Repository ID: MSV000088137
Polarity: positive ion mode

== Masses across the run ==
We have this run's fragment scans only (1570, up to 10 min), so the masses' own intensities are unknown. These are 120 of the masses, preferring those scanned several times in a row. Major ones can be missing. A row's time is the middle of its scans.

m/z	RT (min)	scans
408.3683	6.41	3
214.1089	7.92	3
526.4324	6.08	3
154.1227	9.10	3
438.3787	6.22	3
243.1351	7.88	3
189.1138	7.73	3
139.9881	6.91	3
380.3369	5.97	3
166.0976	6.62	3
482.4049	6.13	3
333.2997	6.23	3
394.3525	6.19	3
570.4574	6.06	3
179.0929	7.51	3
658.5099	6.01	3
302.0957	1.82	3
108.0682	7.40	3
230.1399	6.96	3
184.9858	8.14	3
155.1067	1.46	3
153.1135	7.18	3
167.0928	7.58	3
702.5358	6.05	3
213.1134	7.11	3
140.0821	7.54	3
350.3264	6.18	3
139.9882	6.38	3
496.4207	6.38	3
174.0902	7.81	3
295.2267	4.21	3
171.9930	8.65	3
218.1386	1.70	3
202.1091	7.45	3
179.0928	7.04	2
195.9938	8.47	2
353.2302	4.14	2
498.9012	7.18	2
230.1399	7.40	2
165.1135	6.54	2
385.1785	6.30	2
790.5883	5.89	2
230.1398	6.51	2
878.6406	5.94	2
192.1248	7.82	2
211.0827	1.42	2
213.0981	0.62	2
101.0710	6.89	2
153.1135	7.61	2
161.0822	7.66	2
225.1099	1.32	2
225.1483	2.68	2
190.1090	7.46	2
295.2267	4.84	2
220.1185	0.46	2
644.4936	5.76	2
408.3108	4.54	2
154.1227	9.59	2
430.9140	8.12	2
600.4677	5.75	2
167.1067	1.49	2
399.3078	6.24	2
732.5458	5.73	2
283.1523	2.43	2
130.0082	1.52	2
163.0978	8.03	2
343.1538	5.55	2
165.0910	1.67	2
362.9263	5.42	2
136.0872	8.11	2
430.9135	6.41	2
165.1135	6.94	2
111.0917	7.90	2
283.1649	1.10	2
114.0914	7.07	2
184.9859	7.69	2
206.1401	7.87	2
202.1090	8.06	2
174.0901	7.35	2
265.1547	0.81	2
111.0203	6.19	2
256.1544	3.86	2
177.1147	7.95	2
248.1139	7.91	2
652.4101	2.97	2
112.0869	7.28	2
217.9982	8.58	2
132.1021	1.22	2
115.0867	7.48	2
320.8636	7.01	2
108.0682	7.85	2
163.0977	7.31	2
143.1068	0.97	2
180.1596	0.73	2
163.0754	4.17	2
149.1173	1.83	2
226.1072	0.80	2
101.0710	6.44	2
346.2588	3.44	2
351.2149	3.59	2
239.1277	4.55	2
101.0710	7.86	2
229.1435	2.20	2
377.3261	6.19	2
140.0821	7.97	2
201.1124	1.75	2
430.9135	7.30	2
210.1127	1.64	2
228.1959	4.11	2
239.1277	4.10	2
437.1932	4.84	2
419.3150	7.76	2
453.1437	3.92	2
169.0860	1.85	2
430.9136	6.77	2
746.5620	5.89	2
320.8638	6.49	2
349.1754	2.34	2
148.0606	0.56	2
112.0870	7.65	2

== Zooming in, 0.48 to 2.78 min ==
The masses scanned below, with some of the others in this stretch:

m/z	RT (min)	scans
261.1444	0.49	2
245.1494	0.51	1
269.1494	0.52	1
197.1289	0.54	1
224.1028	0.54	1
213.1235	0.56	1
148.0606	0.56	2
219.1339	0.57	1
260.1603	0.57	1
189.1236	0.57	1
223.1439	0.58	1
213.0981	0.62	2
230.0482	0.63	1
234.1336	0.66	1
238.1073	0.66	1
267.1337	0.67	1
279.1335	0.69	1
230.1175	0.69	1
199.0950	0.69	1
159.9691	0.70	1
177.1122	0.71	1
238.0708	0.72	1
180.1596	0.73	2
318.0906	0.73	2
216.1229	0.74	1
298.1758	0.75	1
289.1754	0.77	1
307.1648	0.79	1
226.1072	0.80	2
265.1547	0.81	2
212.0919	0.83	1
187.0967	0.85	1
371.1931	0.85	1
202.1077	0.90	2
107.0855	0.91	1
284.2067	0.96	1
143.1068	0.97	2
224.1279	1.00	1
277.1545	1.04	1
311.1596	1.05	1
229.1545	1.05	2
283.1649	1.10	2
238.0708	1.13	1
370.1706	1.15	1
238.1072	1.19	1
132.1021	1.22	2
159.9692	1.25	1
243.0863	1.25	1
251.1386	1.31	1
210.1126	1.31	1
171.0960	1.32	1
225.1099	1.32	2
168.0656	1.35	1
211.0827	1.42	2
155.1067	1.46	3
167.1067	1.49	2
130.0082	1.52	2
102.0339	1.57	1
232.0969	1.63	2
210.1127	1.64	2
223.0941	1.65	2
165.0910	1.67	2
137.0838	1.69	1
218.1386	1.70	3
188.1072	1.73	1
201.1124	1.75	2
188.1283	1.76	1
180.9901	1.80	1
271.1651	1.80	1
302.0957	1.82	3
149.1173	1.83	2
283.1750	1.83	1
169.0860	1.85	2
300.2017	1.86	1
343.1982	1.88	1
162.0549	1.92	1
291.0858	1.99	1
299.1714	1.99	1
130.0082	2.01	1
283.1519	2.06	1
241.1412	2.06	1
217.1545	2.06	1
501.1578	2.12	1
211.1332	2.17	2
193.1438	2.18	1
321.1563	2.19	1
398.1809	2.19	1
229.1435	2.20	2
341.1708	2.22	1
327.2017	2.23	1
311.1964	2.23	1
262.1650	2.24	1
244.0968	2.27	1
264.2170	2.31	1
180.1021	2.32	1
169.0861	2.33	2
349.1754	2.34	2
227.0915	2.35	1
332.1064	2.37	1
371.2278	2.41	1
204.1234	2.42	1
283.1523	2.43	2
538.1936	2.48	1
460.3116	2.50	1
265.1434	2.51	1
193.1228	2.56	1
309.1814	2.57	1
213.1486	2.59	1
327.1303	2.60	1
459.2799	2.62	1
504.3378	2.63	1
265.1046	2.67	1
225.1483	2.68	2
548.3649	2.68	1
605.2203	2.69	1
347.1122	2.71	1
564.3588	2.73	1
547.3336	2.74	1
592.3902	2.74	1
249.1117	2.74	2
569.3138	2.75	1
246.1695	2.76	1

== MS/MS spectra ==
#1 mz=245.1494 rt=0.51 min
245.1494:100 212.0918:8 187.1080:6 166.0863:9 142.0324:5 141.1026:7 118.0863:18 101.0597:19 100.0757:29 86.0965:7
The ion is C11H21N2O4+.
Annotated peaks:
m/z 245.1494 precursor
m/z 187.1080 C8H15N2O3+ (C3H6O lost)
m/z 166.0863 C9H12NO2+
m/z 141.1026 C7H13N2O+
m/z 118.0863 C5H12NO2+
m/z 101.0597 C5H9O2+
m/z 100.0757 C5H10NO+
m/z 86.0965 C5H12N+

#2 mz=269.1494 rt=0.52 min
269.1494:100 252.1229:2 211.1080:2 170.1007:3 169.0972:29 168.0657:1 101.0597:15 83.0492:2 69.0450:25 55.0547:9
Ion formula probably C13H21N2O4+.
Annotated peaks:
m/z 269.1494 precursor
m/z 252.1229 C13H18NO4+ (NH3 lost)
m/z 211.1080 C10H15N2O3+ (C3H6O lost)
m/z 169.0972 C8H13N2O2+
m/z 101.0597 C5H9O2+
m/z 83.0492 C5H7O+
m/z 69.0450 C3H5N2+
m/z 55.0547 C4H7+
Possible structures for C13H21N2O4 [M]+ (probability):
17% O=C(O)CCCCn1cc[n+](CCCCC(=O)O)c1 (in silico)
83% not listed

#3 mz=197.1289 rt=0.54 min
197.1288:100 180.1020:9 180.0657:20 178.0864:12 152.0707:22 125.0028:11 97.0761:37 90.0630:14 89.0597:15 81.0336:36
Mass differences fit NH3 to 180.1020, C2H7N to 152.0707. Ranked ion formulas (unconfirmed): C10H17N2O2+ 0.53. If C10H17N2O2+: assigned ions: 180.1020 C10H14NO2+, 152.0707 C8H10NO2+, 97.0761 C5H9N2+, 81.0336 C5H5O+.

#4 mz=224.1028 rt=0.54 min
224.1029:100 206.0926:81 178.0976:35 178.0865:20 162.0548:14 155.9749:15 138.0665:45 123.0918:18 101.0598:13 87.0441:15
The ion is C10H14N3O3+.
Annotated peaks:
m/z 224.1029 precursor
m/z 206.0926 C10H12N3O2+ (H2O lost)
m/z 178.0976 C9H12N3O+ (CH2O2 lost)
m/z 162.0548 C9H8NO2+ (CH6N2O lost)
m/z 138.0665 C6H8N3O+ (C4H6O2 lost)
m/z 123.0918 C7H11N2+
m/z 101.0598 C5H9O2+
m/z 87.0441 C4H7O2+

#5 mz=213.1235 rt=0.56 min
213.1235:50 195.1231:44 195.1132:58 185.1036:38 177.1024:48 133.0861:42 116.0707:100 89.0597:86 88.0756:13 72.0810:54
Likely formula C10H16N2O3 ([M+H]+, ion C10H17N2O3+).
Annotated peaks:
m/z 213.1235 precursor
m/z 195.1132 C10H15N2O2+ (H2O lost)
m/z 177.1024 C10H13N2O+ (2 H2O lost)
m/z 133.0861 C6H13O3+ (C4H4N2 lost)
m/z 116.0707 C5H10NO2+ (C5H7NO lost)
m/z 89.0597 C4H9O2+
m/z 88.0756 C4H10NO+
m/z 72.0810 C4H10N+
Possible structures for C10H16N2O3 [M+H]+ (probability):
16% OCCc1cnc(CCO)c(CCO)n1 (in silico)
84% not listed

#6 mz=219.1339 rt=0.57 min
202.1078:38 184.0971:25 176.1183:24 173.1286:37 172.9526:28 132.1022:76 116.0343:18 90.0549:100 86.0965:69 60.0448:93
[M+H]+ of C9H18N2O4; a weak lead is Serylleucine, CC(C)CC(NC(=O)C(N)CO)C(=O)O or something close to it. Class: Carboxylic acids and derivatives.
Annotated peaks:
m/z 202.1078 C9H16NO4+ (NH3 lost)
m/z 184.0971 C9H14NO3+ (H2O + NH3 lost)
m/z 173.1286 C8H17N2O2+ (CH2O2 lost)
m/z 132.1022 C6H14NO2+ (C3H5NO2 lost)
m/z 116.0343 C4H6NO3+
m/z 90.0549 C3H8NO2+
m/z 86.0965 C5H12N+
m/z 60.0448 C2H6NO+
Possible structures for C9H18N2O4 [M+H]+ (probability):
19% Serylleucine, CC(C)CC(NC(=O)C(N)CO)C(=O)O
19% Ser-Ile, CCC(C)C(NC(=O)C(N)CO)C(=O)O
62% not listed

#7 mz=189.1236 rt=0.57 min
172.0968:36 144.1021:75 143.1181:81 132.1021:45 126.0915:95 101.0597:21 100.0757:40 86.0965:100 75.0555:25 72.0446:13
Likely formula C8H16N2O3 ([M+H]+, ion C8H17N2O3+).
Annotated peaks:
m/z 172.0968 C8H14NO3+ (NH3 lost)
m/z 144.1021 C7H14NO2+ (CH3NO lost)
m/z 143.1181 C7H15N2O+ (CH2O2 lost)
m/z 132.1021 C6H14NO2+ (C2H3NO lost)
m/z 126.0915 C7H12NO+ (CH5NO2 lost)
m/z 101.0597 C5H9O2+ (C3H8N2O lost)
m/z 100.0757 C5H10NO+ (C3H7NO2 lost)
m/z 86.0965 C5H12N+
m/z 75.0555 C2H7N2O+
m/z 72.0446 C3H6NO+
Possible structures for C8H16N2O3 [M+H]+ (probability):
21% Gly-Ile, CCC(C)C(NC(=O)CN)C(=O)O
4% Gly-Leu, CC(C)CC(NC(=O)CN)C(=O)O
75% not listed

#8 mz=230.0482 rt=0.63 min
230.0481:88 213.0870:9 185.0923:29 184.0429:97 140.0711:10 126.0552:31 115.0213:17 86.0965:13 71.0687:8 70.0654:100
Likely formula C9H11NO4S ([M+H]+, ion C9H12NO4S+). Class: Carboxylic acids and derivatives.
Annotated peaks:
m/z 230.0481 precursor
m/z 184.0429 C8H10NO2S+ (CH2O2 lost)
m/z 140.0711 C7H10NO2+ (C2H2O2S lost)
m/z 126.0552 C6H8NO2+
m/z 115.0213 C5H7OS+
m/z 70.0654 C4H8N+
Possible structures for C9H11NO4S [M+H]+ (probability):
7% CC1=C(C)C(=O)N(C(CS)C(=O)O)C1=O (in silico)
5% CC1=C(O)C(=O)C2(C)SCC(C(=O)O)N12
88% not listed

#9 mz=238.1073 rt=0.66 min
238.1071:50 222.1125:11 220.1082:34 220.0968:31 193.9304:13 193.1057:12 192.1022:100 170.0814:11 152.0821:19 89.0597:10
The ion is C12H16NO4+.
Annotated peaks:
m/z 238.1071 precursor
m/z 220.0968 C12H14NO3+ (H2O lost)
m/z 192.1022 C11H14NO2+ (CH2O2 lost)
m/z 170.0814 C8H12NO3+ (C4H4O lost)
m/z 89.0597 C4H9O2+

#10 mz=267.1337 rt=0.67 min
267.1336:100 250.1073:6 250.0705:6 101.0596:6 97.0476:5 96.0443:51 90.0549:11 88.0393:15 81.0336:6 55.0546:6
The ion is C13H19N2O4+.
Annotated peaks:
m/z 267.1336 precursor
m/z 250.1073 C13H16NO4+ (NH3 lost)
m/z 101.0596 C5H9O2+
m/z 96.0443 C5H6NO+
m/z 90.0549 C3H8NO2+
m/z 88.0393 C3H6NO2+
m/z 81.0336 C5H5O+
m/z 55.0546 C4H7+

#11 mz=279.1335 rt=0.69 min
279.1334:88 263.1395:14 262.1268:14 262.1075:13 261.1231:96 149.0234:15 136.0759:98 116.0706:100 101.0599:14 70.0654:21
Likely formula C14H18N2O4 ([M+H]+, ion C14H19N2O4+). Class: Carboxylic acids and derivatives.
Annotated peaks:
m/z 279.1334 precursor
m/z 262.1075 C14H16NO4+ (NH3 lost)
m/z 261.1231 C14H17N2O3+ (H2O lost)
m/z 149.0234 C8H5O3+
m/z 136.0759 C8H10NO+
m/z 116.0706 C5H10NO2+
m/z 101.0599 C5H9O2+
m/z 70.0654 C4H8N+

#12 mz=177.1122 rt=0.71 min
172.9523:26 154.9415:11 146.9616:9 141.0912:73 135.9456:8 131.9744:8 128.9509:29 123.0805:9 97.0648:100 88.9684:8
Likely formula C8H16O4 ([M+H]+, ion C8H17O4+).
Annotated peaks:
m/z 141.0912 C8H13O2+ (2 H2O lost)
m/z 123.0805 C8H11O+ (3 H2O lost)
m/z 97.0648 C6H9O+
Possible structures for C8H16O4 [M+H]+ (probability):
18% CC(O)C1(O)CCC(O)OC1C (in silico)
4% 2,3-Dihydropyrenophorolic acid, CC(O)CCC(O)CCC(=O)O
78% not listed

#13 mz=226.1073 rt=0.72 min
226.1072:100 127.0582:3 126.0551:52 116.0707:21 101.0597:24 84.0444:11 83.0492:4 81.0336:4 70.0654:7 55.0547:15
Likely formula C11H15NO4 ([M+H]+, ion C11H16NO4+).
Annotated peaks:
m/z 226.1072 precursor
m/z 126.0551 C6H8NO2+
m/z 116.0707 C5H10NO2+
m/z 101.0597 C5H9O2+
m/z 84.0444 C4H6NO+
m/z 83.0492 C5H7O+
m/z 81.0336 C5H5O+
m/z 70.0654 C4H8N+
m/z 55.0547 C4H7+
Possible structures for C11H15NO4 [M+H]+ (probability):
17% 5-(3-hydroxy-2-methyl-4-oxo-1-pyridinyl)pentanoic acid, Cc1c(O)c(=O)ccn1CCCCC(=O)O
6% Cc1cc(O)cc(=O)n1CCCCC(=O)O (in silico)
77% not listed

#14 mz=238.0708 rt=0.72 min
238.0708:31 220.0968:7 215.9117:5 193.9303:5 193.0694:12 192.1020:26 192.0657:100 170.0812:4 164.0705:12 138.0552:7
Likely formula C11H11NO5 ([M+H]+, ion C11H12NO5+).
Annotated peaks:
m/z 238.0708 precursor
m/z 192.0657 C10H10NO3+ (CH2O2 lost)
m/z 164.0705 C9H10NO2+ (C2H2O3 lost)
m/z 138.0552 C7H8NO2+

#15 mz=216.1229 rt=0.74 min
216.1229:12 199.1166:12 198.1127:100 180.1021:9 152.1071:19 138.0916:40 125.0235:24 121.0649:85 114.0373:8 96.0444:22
Likely formula C10H17NO4 ([M+H]+, ion C10H18NO4+).
Annotated peaks:
m/z 216.1229 precursor
m/z 198.1127 C10H16NO3+ (H2O lost)
m/z 180.1021 C10H14NO2+ (2 H2O lost)
m/z 152.1071 C9H14NO+ (CH2O2 + H2O lost)
m/z 138.0916 C8H12NO+ (C2H6O3 lost)
m/z 121.0649 C8H9O+
m/z 96.0444 C5H6NO+

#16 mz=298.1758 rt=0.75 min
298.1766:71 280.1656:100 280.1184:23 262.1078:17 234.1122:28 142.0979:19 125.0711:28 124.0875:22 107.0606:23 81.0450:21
Likely formula C14H23N3O4 ([M+H]+, ion C14H24N3O4+).
Annotated peaks:
m/z 298.1766 precursor
m/z 280.1656 C14H22N3O3+ (H2O lost)
m/z 234.1122 C13H16NO3+
m/z 142.0979 C6H12N3O+
m/z 125.0711 C6H9N2O+
m/z 124.0875 C6H10N3+
m/z 107.0606 C6H7N2+
m/z 81.0450 C4H5N2+
Possible structures for C14H23N3O4 [M+H]+ (probability):
20% O=C(O)CCCCCCC(=O)NC(CO)Cc1cnc[nH]1 (in silico)
80% not listed

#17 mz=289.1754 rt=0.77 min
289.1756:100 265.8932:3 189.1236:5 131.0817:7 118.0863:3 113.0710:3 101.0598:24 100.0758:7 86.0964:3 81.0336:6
The ion is C13H25N2O5+.
Annotated peaks:
m/z 289.1756 precursor
m/z 189.1236 C8H17N2O3+
m/z 131.0817 C5H11N2O2+
m/z 118.0863 C5H12NO2+
m/z 113.0710 C5H9N2O+
m/z 101.0598 C5H9O2+
m/z 100.0758 C5H10NO+
m/z 86.0964 C5H12N+
m/z 81.0336 C5H5O+

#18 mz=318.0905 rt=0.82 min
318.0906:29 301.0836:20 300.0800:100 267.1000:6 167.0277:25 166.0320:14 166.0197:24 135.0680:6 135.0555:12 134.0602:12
Likely formula C15H15N3O3S ([M+H]+, ion C15H16N3O3S+). Class: Benzimidazoles.
Annotated peaks:
m/z 318.0906 precursor
m/z 300.0800 C15H14N3O2S+ (H2O lost)
m/z 167.0277 C7H7N2OS+
m/z 166.0320 C8H8NOS+
m/z 166.0197 C7H6N2OS+•
m/z 135.0555 C7H7N2O+
m/z 134.0602 C8H8NO+
Possible structures for C15H15N3O3S [M+H]+ (probability):
10% Cc1c(CSc2nc3ccc(O)cc3[nH]2)[nH]cc(CO)c1=O (in silico)
90% not listed

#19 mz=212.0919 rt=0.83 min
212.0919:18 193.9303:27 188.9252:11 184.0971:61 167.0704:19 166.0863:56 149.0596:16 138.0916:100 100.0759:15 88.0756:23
Likely formula C10H13NO4 ([M+H]+, ion C10H14NO4+).
Annotated peaks:
m/z 212.0919 precursor
m/z 184.0971 C9H14NO3+ (CO lost)
m/z 167.0704 C9H11O3+ (CH3NO lost)
m/z 166.0863 C9H12NO2+ (CH2O2 lost)
m/z 149.0596 C9H9O2+ (CH5NO2 lost)
m/z 138.0916 C8H12NO+ (C2H2O3 lost)
m/z 100.0759 C5H10NO+
m/z 88.0756 C4H10NO+

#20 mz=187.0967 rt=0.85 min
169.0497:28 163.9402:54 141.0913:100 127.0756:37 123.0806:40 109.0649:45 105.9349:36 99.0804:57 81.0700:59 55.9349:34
Likely formula C9H14O4 ([M+H]+, ion C9H15O4+).
Annotated peaks:
m/z 141.0913 C8H13O2+ (CH2O2 lost)
m/z 127.0756 C7H11O2+ (C2H4O2 lost)
m/z 123.0806 C8H11O+ (CH2O2 + H2O lost)
m/z 109.0649 C7H9O+ (C2H6O3 lost)
m/z 99.0804 C6H11O+ (C3H4O3 lost)
m/z 81.0700 C6H9+

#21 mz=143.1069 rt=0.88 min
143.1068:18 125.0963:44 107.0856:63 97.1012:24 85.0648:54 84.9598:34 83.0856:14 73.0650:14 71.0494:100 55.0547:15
Likely formula C8H14O2 ([M+H]+, ion C8H15O2+).
Annotated peaks:
m/z 143.1068 precursor
m/z 125.0963 C8H13O+ (H2O lost)
m/z 107.0856 C8H11+ (2 H2O lost)
m/z 97.1012 C7H13+ (CH2O2 lost)
m/z 85.0648 C5H9O+ (C3H6O lost)
m/z 83.0856 C6H11+ (C2H4O2 lost)
m/z 73.0650 C4H9O+ (C4H6O lost)
m/z 71.0494 C4H7O+ (C4H8O lost)
m/z 55.0547 C4H7+ (C4H8O2 lost)

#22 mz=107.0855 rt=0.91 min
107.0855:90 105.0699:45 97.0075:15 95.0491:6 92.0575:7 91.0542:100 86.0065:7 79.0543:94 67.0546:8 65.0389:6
The ion is C8H11+.
Annotated peaks:
m/z 107.0855 precursor
m/z 91.0542 C7H7+ (CH4 lost)
m/z 79.0543 C6H7+ (C2H4 lost)
m/z 67.0546 C5H7+ (C3H4 lost)
m/z 65.0389 C5H5+ (C3H6 lost)
Possible structures for C8H12O [M+H-H2O]+ (probability):
7% 2,5-dimethylcyclohexa-2,4-dien-1-ol, CC1=CC=C(C)C(O)C1
6% 1,5-dimethylcyclohexa-2,4-dien-1-ol, CC1=CC=CC(C)(O)C1
5% 1,4-dimethylcyclohexa-2,4-dien-1-ol, CC1=CCC(C)(O)C=C1
82% not listed

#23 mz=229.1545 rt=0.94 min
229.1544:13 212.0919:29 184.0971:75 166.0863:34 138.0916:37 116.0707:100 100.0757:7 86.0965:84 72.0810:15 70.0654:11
Likely formula C11H20N2O3 ([M+H]+, ion C11H21N2O3+).
Annotated peaks:
m/z 229.1544 precursor
m/z 184.0971 C9H14NO3+ (C2H7N lost)
m/z 166.0863 C9H12NO2+
m/z 138.0916 C8H12NO+ (C3H9NO2 lost)
m/z 116.0707 C5H10NO2+
m/z 100.0757 C5H10NO+
m/z 86.0965 C5H12N+
m/z 72.0810 C4H10N+
m/z 70.0654 C4H8N+
Possible structures for C11H20N2O3 [M+H]+ (probability):
9% H-Ile-Pro-OH, CCC(C)C(N)C(=O)N1CCCC1C(=O)O
7% Leucylproline, CC(C)CC(N)C(=O)N1CCCC1C(=O)O
4% 1-[(2S)-2-aminohexanoyl]pyrrolidine-2-carboxylic acid, CCCCC(N)C(=O)N1CCCC1C(=O)O
80% not listed

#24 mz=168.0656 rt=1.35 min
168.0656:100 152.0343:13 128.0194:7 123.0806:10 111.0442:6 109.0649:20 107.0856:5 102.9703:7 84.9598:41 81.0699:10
Likely formula C8H9NO3 ([M+H]+, ion C8H10NO3+).

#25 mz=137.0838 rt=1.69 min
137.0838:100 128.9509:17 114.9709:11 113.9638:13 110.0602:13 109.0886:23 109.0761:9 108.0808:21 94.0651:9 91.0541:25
Mass differences fit CO to 109.0886. Small ions: 110.0602 C6H8NO+, 109.0761 C6H9N2+, 108.0808 C7H10N+, 94.0651 C6H8N+, 91.0541 C7H7+. Possible markers: 91.0541 (benzyl or tropylium).

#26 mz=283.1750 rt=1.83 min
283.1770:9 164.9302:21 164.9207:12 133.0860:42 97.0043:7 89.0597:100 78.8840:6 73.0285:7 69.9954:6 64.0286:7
C12H26O7, seen as [M+H]+; assigned to Hexaethylene glycol, OCCOCCOCCOCCOCCOCCO.
Annotated peaks:
m/z 283.1770 precursor
m/z 133.0860 C6H13O3+
m/z 89.0597 C4H9O2+
m/z 73.0285 C3H5O2+
Possible structures for C12H26O7 [M+H]+ (probability):
91% Hexaethylene glycol, OCCOCCOCCOCCOCCOCCO
9% not listed

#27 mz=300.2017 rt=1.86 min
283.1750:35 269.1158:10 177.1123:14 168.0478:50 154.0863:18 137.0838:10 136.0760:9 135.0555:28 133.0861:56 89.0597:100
Comes out with scan 26, and the two masses fit one molecule, C12H26O7, as [M+H]+ there and [M+NH4]+ here. Likely Hexaethylene glycol, OCCOCCOCCOCCOCCOCCO (C12H26O7, [M+NH4]+).
Annotated peaks:
m/z 283.1750 C12H27O7+ (NH3 lost)
m/z 154.0863 C8H12NO2+
m/z 133.0861 C6H13O3+
m/z 89.0597 C4H9O2+
Possible structures for C12H26O7 [M+NH4]+ (probability):
81% Hexaethylene glycol, OCCOCCOCCOCCOCCOCCO
19% not listed

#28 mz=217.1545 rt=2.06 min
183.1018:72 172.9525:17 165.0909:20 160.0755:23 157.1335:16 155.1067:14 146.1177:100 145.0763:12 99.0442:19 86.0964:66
Likely formula C10H20N2O3 ([M+H]+, ion C10H21N2O3+).
Annotated peaks:
m/z 157.1335 C8H17N2O+ (C2H4O2 lost)
m/z 155.1067 C9H15O2+ (CH6N2O lost)
m/z 146.1177 C7H16NO2+ (C3H5NO lost)
m/z 99.0442 C5H7O2+
m/z 86.0964 C5H12N+

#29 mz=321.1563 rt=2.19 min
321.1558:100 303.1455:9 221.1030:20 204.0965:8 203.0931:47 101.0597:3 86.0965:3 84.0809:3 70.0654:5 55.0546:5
Mass differences fit H2O to 303.1455. Small ions: 101.0597 C5H9O2+, 86.0965 C5H12N+, 84.0809 C5H10N+, 70.0654 C4H8N+, 55.0546 C4H7+. Ranked ion formulas (unconfirmed): C15H21N4O4+ 0.48.

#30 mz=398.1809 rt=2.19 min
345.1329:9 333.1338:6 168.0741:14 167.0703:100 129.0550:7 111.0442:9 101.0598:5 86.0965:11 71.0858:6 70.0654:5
Likely formula C19H27NO8 ([M+H]+, ion C19H28NO8+).
Annotated peaks:
m/z 345.1329 C19H21O6+ (2 H2O + NH3 lost)
m/z 333.1338 C18H21O6+
m/z 167.0703 C9H11O3+
m/z 129.0550 C6H9O3+
m/z 111.0442 C6H7O2+
m/z 101.0598 C5H9O2+
m/z 86.0965 C5H12N+
m/z 71.0858 C5H11+
m/z 70.0654 C4H8N+

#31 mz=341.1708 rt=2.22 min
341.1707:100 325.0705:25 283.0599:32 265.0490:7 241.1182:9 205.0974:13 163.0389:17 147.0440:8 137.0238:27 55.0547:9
Likely formula C16H24N2O6 ([M+H]+, ion C16H25N2O6+). This scan alone may not settle the call.
Annotated peaks:
m/z 341.1707 precursor
m/z 241.1182 C11H17N2O4+
m/z 205.0974 C11H13N2O2+
m/z 163.0389 C9H7O3+
m/z 147.0440 C9H7O2+
m/z 137.0238 C7H5O3+
m/z 55.0547 C4H7+
Possible structures for C16H24N2O6 [M+H]+ (probability):
41% Miridesap, O=C(O)C1CCCN1C(=O)CCCCC(=O)N1CCCC1C(=O)O
59% not listed

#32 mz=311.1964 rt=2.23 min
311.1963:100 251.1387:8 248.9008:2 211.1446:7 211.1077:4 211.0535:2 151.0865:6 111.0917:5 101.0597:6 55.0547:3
Ion formula probably C16H27N2O4+.
Annotated peaks:
m/z 311.1963 precursor
m/z 251.1387 C13H19N2O3+ (C3H8O lost)
m/z 211.1446 C11H19N2O2+
m/z 211.1077 C10H15N2O3+
m/z 151.0865 C8H11N2O+
m/z 111.0917 C6H11N2+
m/z 101.0597 C5H9O2+
m/z 55.0547 C4H7+

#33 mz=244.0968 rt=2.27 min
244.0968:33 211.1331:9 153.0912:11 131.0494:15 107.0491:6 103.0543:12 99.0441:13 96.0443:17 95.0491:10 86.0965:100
Ion formula probably C14H14NO3+.

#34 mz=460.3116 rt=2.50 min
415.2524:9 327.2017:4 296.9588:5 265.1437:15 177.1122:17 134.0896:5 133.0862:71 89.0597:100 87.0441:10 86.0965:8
[M+NH4]+ of C20H42O10; best candidate, uncertain: PEG-10EO, CCOCCOCCOCCOCCOCCOCCOCCOCCOCCO.
Annotated peaks:
m/z 327.2017 C14H31O8+
m/z 177.1122 C8H17O4+
m/z 133.0862 C6H13O3+
m/z 89.0597 C4H9O2+
m/z 87.0441 C4H7O2+
Possible structures for C20H42O10 [M+NH4]+ (probability):
53% PEG-10EO, CCOCCOCCOCCOCCOCCOCCOCCOCCOCCO
47% not listed

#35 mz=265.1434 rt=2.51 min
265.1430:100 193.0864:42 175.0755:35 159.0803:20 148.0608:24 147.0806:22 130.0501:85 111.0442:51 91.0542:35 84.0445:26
Likely formula C15H20O4 ([M+H]+, ion C15H21O4+).
Annotated peaks:
m/z 265.1430 precursor
m/z 193.0864 C11H13O3+ (C4H8O lost)
m/z 175.0755 C11H11O2+ (C4H10O2 lost)
m/z 159.0803 C11H11O+
m/z 147.0806 C10H11O+
m/z 111.0442 C6H7O2+
m/z 91.0542 C7H7+

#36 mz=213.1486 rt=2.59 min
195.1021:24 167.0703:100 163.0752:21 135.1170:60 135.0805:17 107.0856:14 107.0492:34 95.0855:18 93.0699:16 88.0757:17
Likely formula C12H20O3 ([M+H]+, ion C12H21O3+).
Annotated peaks:
m/z 135.1170 C10H15+ (C2H6O3 lost)
m/z 135.0805 C9H11O+
m/z 107.0856 C8H11+
m/z 107.0492 C7H7O+
m/z 95.0855 C7H11+
m/z 93.0699 C7H9+

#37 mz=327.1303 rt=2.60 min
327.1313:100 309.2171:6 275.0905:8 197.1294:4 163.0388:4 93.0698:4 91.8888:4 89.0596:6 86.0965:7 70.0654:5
Likely formula C16H20N2O4 ([M+Na]+, ion C16H20N2NaO4+). Another ion of the same compound would help confirm this.
Annotated peaks:
m/z 327.1313 precursor
m/z 163.0388 C9H7O3+
m/z 93.0698 C7H9+
m/z 86.0965 C5H12N+
m/z 70.0654 C4H8N+

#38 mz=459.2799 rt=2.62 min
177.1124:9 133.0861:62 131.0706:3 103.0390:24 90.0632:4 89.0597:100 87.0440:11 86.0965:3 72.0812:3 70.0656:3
Likely decaethylene glycol, OCCOCCOCCOCCOCCOCCOCCOCCOCCOCCO (C20H42O11, [M+H]+).
Annotated peaks:
m/z 177.1124 C8H17O4+
m/z 133.0861 C6H13O3+
m/z 103.0390 C4H7O3+
m/z 89.0597 C4H9O2+
m/z 87.0440 C4H7O2+
Possible structures for C20H42O11 [M+H]+ (probability):
78% decaethylene glycol, OCCOCCOCCOCCOCCOCCOCCOCCOCCOCCO
22% not listed

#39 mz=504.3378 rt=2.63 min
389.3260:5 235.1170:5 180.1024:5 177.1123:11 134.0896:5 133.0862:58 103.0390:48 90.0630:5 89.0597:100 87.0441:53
Likely formula C22H46O11 ([M+NH4]+, ion C22H50NO11+).
Annotated peaks:
m/z 235.1170 C10H19O6+
m/z 180.1024 C10H14NO2+
m/z 177.1123 C8H17O4+
m/z 133.0862 C6H13O3+
m/z 103.0390 C4H7O3+
m/z 89.0597 C4H9O2+
m/z 87.0441 C4H7O2+

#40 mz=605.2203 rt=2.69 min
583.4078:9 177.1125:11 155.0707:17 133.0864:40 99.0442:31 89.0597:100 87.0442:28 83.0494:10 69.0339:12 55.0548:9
[M+Na]+ of C28H38O13; a weak lead is Lyoniresinol 9'-glucoside, COc1cc(C2c3c(cc(OC)c(O)c3OC)CC(CO)C2COC2OC(CO)C(O)C(O)C2O)cc(OC)c1O or something close to it. Another ion of the same compound would help confirm this.
Annotated peaks:
m/z 177.1125 C8H17O4+
m/z 155.0707 C8H11O3+
m/z 133.0864 C6H13O3+
m/z 99.0442 C5H7O2+
m/z 89.0597 C4H9O2+
m/z 87.0442 C4H7O2+
m/z 83.0494 C5H7O+
m/z 69.0339 C4H5O+
m/z 55.0548 C4H7+

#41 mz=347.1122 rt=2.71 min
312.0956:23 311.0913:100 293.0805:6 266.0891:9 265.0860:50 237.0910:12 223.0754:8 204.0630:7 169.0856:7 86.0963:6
Likely formula C18H18O7 ([M+H]+, ion C18H19O7+).
Annotated peaks:
m/z 311.0913 C18H15O5+ (2 H2O lost)
m/z 293.0805 C18H13O4+ (3 H2O lost)
m/z 265.0860 C17H13O3+
m/z 237.0910 C16H13O2+
m/z 223.0754 C15H11O2+
m/z 169.0856 C9H13O3+

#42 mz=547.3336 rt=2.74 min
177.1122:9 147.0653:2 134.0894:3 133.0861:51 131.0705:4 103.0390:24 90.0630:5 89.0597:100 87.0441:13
Likely dodecaethylene glycol, OCCOCCOCCOCCOCCOCCOCCOCCOCCOCCOCCOCCO (C24H50O13, [M+H]+).
Annotated peaks:
m/z 177.1122 C8H17O4+
m/z 133.0861 C6H13O3+
m/z 103.0390 C4H7O3+
m/z 89.0597 C4H9O2+
m/z 87.0441 C4H7O2+
Possible structures for C24H50O13 [M+H]+ (probability):
83% dodecaethylene glycol, OCCOCCOCCOCCOCCOCCOCCOCCOCCOCCOCCOCCO
17% not listed

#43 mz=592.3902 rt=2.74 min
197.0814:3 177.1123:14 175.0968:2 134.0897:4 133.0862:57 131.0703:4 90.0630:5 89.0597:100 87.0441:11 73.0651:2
Likely formula C26H54O13 ([M+NH4]+, ion C26H58NO13+). Class: Organooxygen compounds.
Annotated peaks:
m/z 177.1123 C8H17O4+
m/z 133.0862 C6H13O3+
m/z 131.0703 C6H11O3+
m/z 89.0597 C4H9O2+
m/z 87.0441 C4H7O2+
Possible structures for C26H54O13 [M+NH4]+ (probability):
43% CCOCCOCCOCCOCCOCCOCCOCCOCCOCCOCCOCCOCCO
5% OCCOCCOCCOCCOCCOCCCCOCCOCCOCCOCCOCCOCCO
52% not listed

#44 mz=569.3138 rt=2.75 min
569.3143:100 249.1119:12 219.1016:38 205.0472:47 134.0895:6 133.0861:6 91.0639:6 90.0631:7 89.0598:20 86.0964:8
Elutes with scan 42, and the two masses fit one molecule, C24H50O13, as [M+H]+ there and [M+Na]+ here. Going by this scan only: Small ions: 133.0861 C6H13O3+, 89.0598 C4H9O2+, 86.0964 C5H12N+. Possible markers: 89.0598 (polyethylene glycol unit), 86.0964 (leucine or isoleucine immonium).

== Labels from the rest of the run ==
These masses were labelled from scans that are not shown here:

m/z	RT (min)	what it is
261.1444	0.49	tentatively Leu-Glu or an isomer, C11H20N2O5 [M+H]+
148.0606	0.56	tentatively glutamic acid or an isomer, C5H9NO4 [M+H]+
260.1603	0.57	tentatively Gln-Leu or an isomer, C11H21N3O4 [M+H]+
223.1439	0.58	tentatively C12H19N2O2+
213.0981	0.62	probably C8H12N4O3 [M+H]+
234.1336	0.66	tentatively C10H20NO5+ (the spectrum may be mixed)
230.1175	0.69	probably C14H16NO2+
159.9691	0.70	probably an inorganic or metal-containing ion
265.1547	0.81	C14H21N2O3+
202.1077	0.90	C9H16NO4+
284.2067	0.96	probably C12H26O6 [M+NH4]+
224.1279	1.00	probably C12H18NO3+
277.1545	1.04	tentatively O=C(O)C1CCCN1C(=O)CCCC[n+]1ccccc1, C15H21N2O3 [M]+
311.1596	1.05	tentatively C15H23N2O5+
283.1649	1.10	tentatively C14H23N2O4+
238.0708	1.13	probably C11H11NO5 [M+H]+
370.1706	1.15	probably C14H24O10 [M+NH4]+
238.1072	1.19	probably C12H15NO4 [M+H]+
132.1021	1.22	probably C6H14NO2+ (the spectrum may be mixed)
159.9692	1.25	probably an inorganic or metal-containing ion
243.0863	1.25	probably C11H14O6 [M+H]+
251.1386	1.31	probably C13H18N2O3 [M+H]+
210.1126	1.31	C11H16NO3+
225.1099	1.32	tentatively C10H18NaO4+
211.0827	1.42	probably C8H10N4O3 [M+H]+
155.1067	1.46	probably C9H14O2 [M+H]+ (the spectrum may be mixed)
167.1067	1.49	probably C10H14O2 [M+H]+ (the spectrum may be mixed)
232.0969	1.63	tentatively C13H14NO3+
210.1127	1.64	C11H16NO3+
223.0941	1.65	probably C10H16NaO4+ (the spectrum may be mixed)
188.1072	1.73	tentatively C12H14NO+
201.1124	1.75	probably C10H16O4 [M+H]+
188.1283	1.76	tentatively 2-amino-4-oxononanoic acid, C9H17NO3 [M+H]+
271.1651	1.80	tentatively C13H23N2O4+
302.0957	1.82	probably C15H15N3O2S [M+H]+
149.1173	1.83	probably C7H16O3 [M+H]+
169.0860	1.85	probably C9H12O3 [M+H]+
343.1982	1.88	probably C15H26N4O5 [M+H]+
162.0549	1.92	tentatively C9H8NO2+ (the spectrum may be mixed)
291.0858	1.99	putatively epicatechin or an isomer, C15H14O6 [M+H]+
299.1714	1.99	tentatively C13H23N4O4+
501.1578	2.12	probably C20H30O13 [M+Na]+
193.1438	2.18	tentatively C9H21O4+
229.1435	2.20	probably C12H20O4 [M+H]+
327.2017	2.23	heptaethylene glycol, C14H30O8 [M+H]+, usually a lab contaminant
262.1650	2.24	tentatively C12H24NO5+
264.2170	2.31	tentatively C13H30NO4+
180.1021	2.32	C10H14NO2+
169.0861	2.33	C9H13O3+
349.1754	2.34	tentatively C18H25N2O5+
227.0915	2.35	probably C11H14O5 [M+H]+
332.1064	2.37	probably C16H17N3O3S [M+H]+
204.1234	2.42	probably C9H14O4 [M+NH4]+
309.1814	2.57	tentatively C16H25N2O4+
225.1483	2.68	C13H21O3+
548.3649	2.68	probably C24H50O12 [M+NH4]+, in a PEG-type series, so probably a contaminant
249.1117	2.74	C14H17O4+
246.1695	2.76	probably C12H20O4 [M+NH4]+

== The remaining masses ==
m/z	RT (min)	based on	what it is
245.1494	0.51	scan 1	C11H21N2O4+
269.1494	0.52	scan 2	tentatively C13H21N2O4+
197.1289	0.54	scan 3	unknown
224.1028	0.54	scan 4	C10H14N3O3+
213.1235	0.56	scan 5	probably C10H16N2O3 [M+H]+
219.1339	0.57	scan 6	tentatively Serylleucine or an isomer, C9H18N2O4 [M+H]+
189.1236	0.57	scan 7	probably C8H16N2O3 [M+H]+
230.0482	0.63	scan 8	probably C9H11NO4S [M+H]+
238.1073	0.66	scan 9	C12H16NO4+
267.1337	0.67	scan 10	C13H19N2O4+
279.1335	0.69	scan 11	probably C14H18N2O4 [M+H]+
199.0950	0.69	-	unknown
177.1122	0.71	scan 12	probably C8H16O4 [M+H]+
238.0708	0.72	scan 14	probably C11H11NO5 [M+H]+
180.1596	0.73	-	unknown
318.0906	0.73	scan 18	probably C15H15N3O3S [M+H]+
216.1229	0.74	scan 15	probably C10H17NO4 [M+H]+
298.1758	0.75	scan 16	probably C14H23N3O4 [M+H]+
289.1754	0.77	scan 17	C13H25N2O5+
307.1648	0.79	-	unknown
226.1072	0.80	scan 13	probably C11H15NO4 [M+H]+
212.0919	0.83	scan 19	probably C10H13NO4 [M+H]+
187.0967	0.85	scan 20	probably C9H14O4 [M+H]+
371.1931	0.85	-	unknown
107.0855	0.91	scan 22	C8H11+
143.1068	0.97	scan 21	probably C8H14O2 [M+H]+
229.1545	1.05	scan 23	probably C11H20N2O3 [M+H]+
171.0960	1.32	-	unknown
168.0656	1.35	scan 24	probably C8H9NO3 [M+H]+
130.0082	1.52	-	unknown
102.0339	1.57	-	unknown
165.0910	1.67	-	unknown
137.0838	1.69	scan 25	unknown
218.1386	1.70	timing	probably [M+NH4]+ of the molecule that gives 201.1124 (C10H16O4)
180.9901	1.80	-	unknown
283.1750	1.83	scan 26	Hexaethylene glycol, C12H26O7 [M+H]+, usually a lab contaminant
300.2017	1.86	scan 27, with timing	probably [M+NH4]+ of the molecule that gives 283.1750 (Hexaethylene glycol), usually a lab contaminant
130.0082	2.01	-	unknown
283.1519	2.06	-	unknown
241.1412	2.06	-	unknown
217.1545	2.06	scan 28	probably C10H20N2O3 [M+H]+
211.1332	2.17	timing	probably [M+H-H2O]+ of the molecule that gives 229.1435 (C12H20O4)
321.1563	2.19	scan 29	unknown
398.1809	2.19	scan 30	probably C19H27NO8 [M+H]+
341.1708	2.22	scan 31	probably C16H24N2O6 [M+H]+
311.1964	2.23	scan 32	tentatively C16H27N2O4+
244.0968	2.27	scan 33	tentatively C14H14NO3+
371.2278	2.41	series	likely a PEG-type polymer or detergent, in a series with steps of C2H4O
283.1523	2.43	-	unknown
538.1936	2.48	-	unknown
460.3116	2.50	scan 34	tentatively PEG-10EO, C20H42O10 [M+NH4]+, usually a lab contaminant
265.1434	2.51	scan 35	probably C15H20O4 [M+H]+
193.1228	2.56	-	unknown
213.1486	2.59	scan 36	probably C12H20O3 [M+H]+
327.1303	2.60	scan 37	probably C16H20N2O4 [M+Na]+
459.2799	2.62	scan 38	likely decaethylene glycol, C20H42O11 [M+H]+, usually a lab contaminant
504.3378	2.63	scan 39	probably C22H46O11 [M+NH4]+, in a PEG-type series, so probably a contaminant
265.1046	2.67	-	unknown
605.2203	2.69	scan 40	tentatively Lyoniresinol 9'-glucoside or an isomer, C28H38O13 [M+Na]+
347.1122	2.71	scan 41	probably C18H18O7 [M+H]+
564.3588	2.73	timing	probably [M+NH4]+ of the molecule that gives 547.3336 (likely dodecaethylene glycol), usually a lab contaminant
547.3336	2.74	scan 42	likely dodecaethylene glycol, C24H50O13 [M+H]+, usually a lab contaminant
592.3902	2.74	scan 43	probably C26H54O13 [M+NH4]+, in a PEG-type series, so probably a contaminant
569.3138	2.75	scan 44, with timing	probably [M+Na]+ of the molecule that gives 547.3336 (likely dodecaethylene glycol), usually a lab contaminant

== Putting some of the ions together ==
- At 1.75 min, 2 masses probably come from one molecule, C10H16O4: 201.1124 [M+H]+ and 218.1386 [M+NH4]+.
- At 1.83 min, 2 masses probably come from one molecule, Hexaethylene glycol (C12H26O7), usually a lab contaminant: 283.1750 [M+H]+ and 300.2017 [M+NH4]+.
- At 2.20 min, 2 masses probably come from one molecule, C12H20O4: 229.1435 [M+H]+ and 211.1332 [M+H-H2O]+.
- At 2.74 min, 3 masses probably come from one molecule, likely dodecaethylene glycol (C24H50O13), usually a lab contaminant: 547.3336 [M+H]+, 569.3138 [M+Na]+ and 564.3588 [M+NH4]+.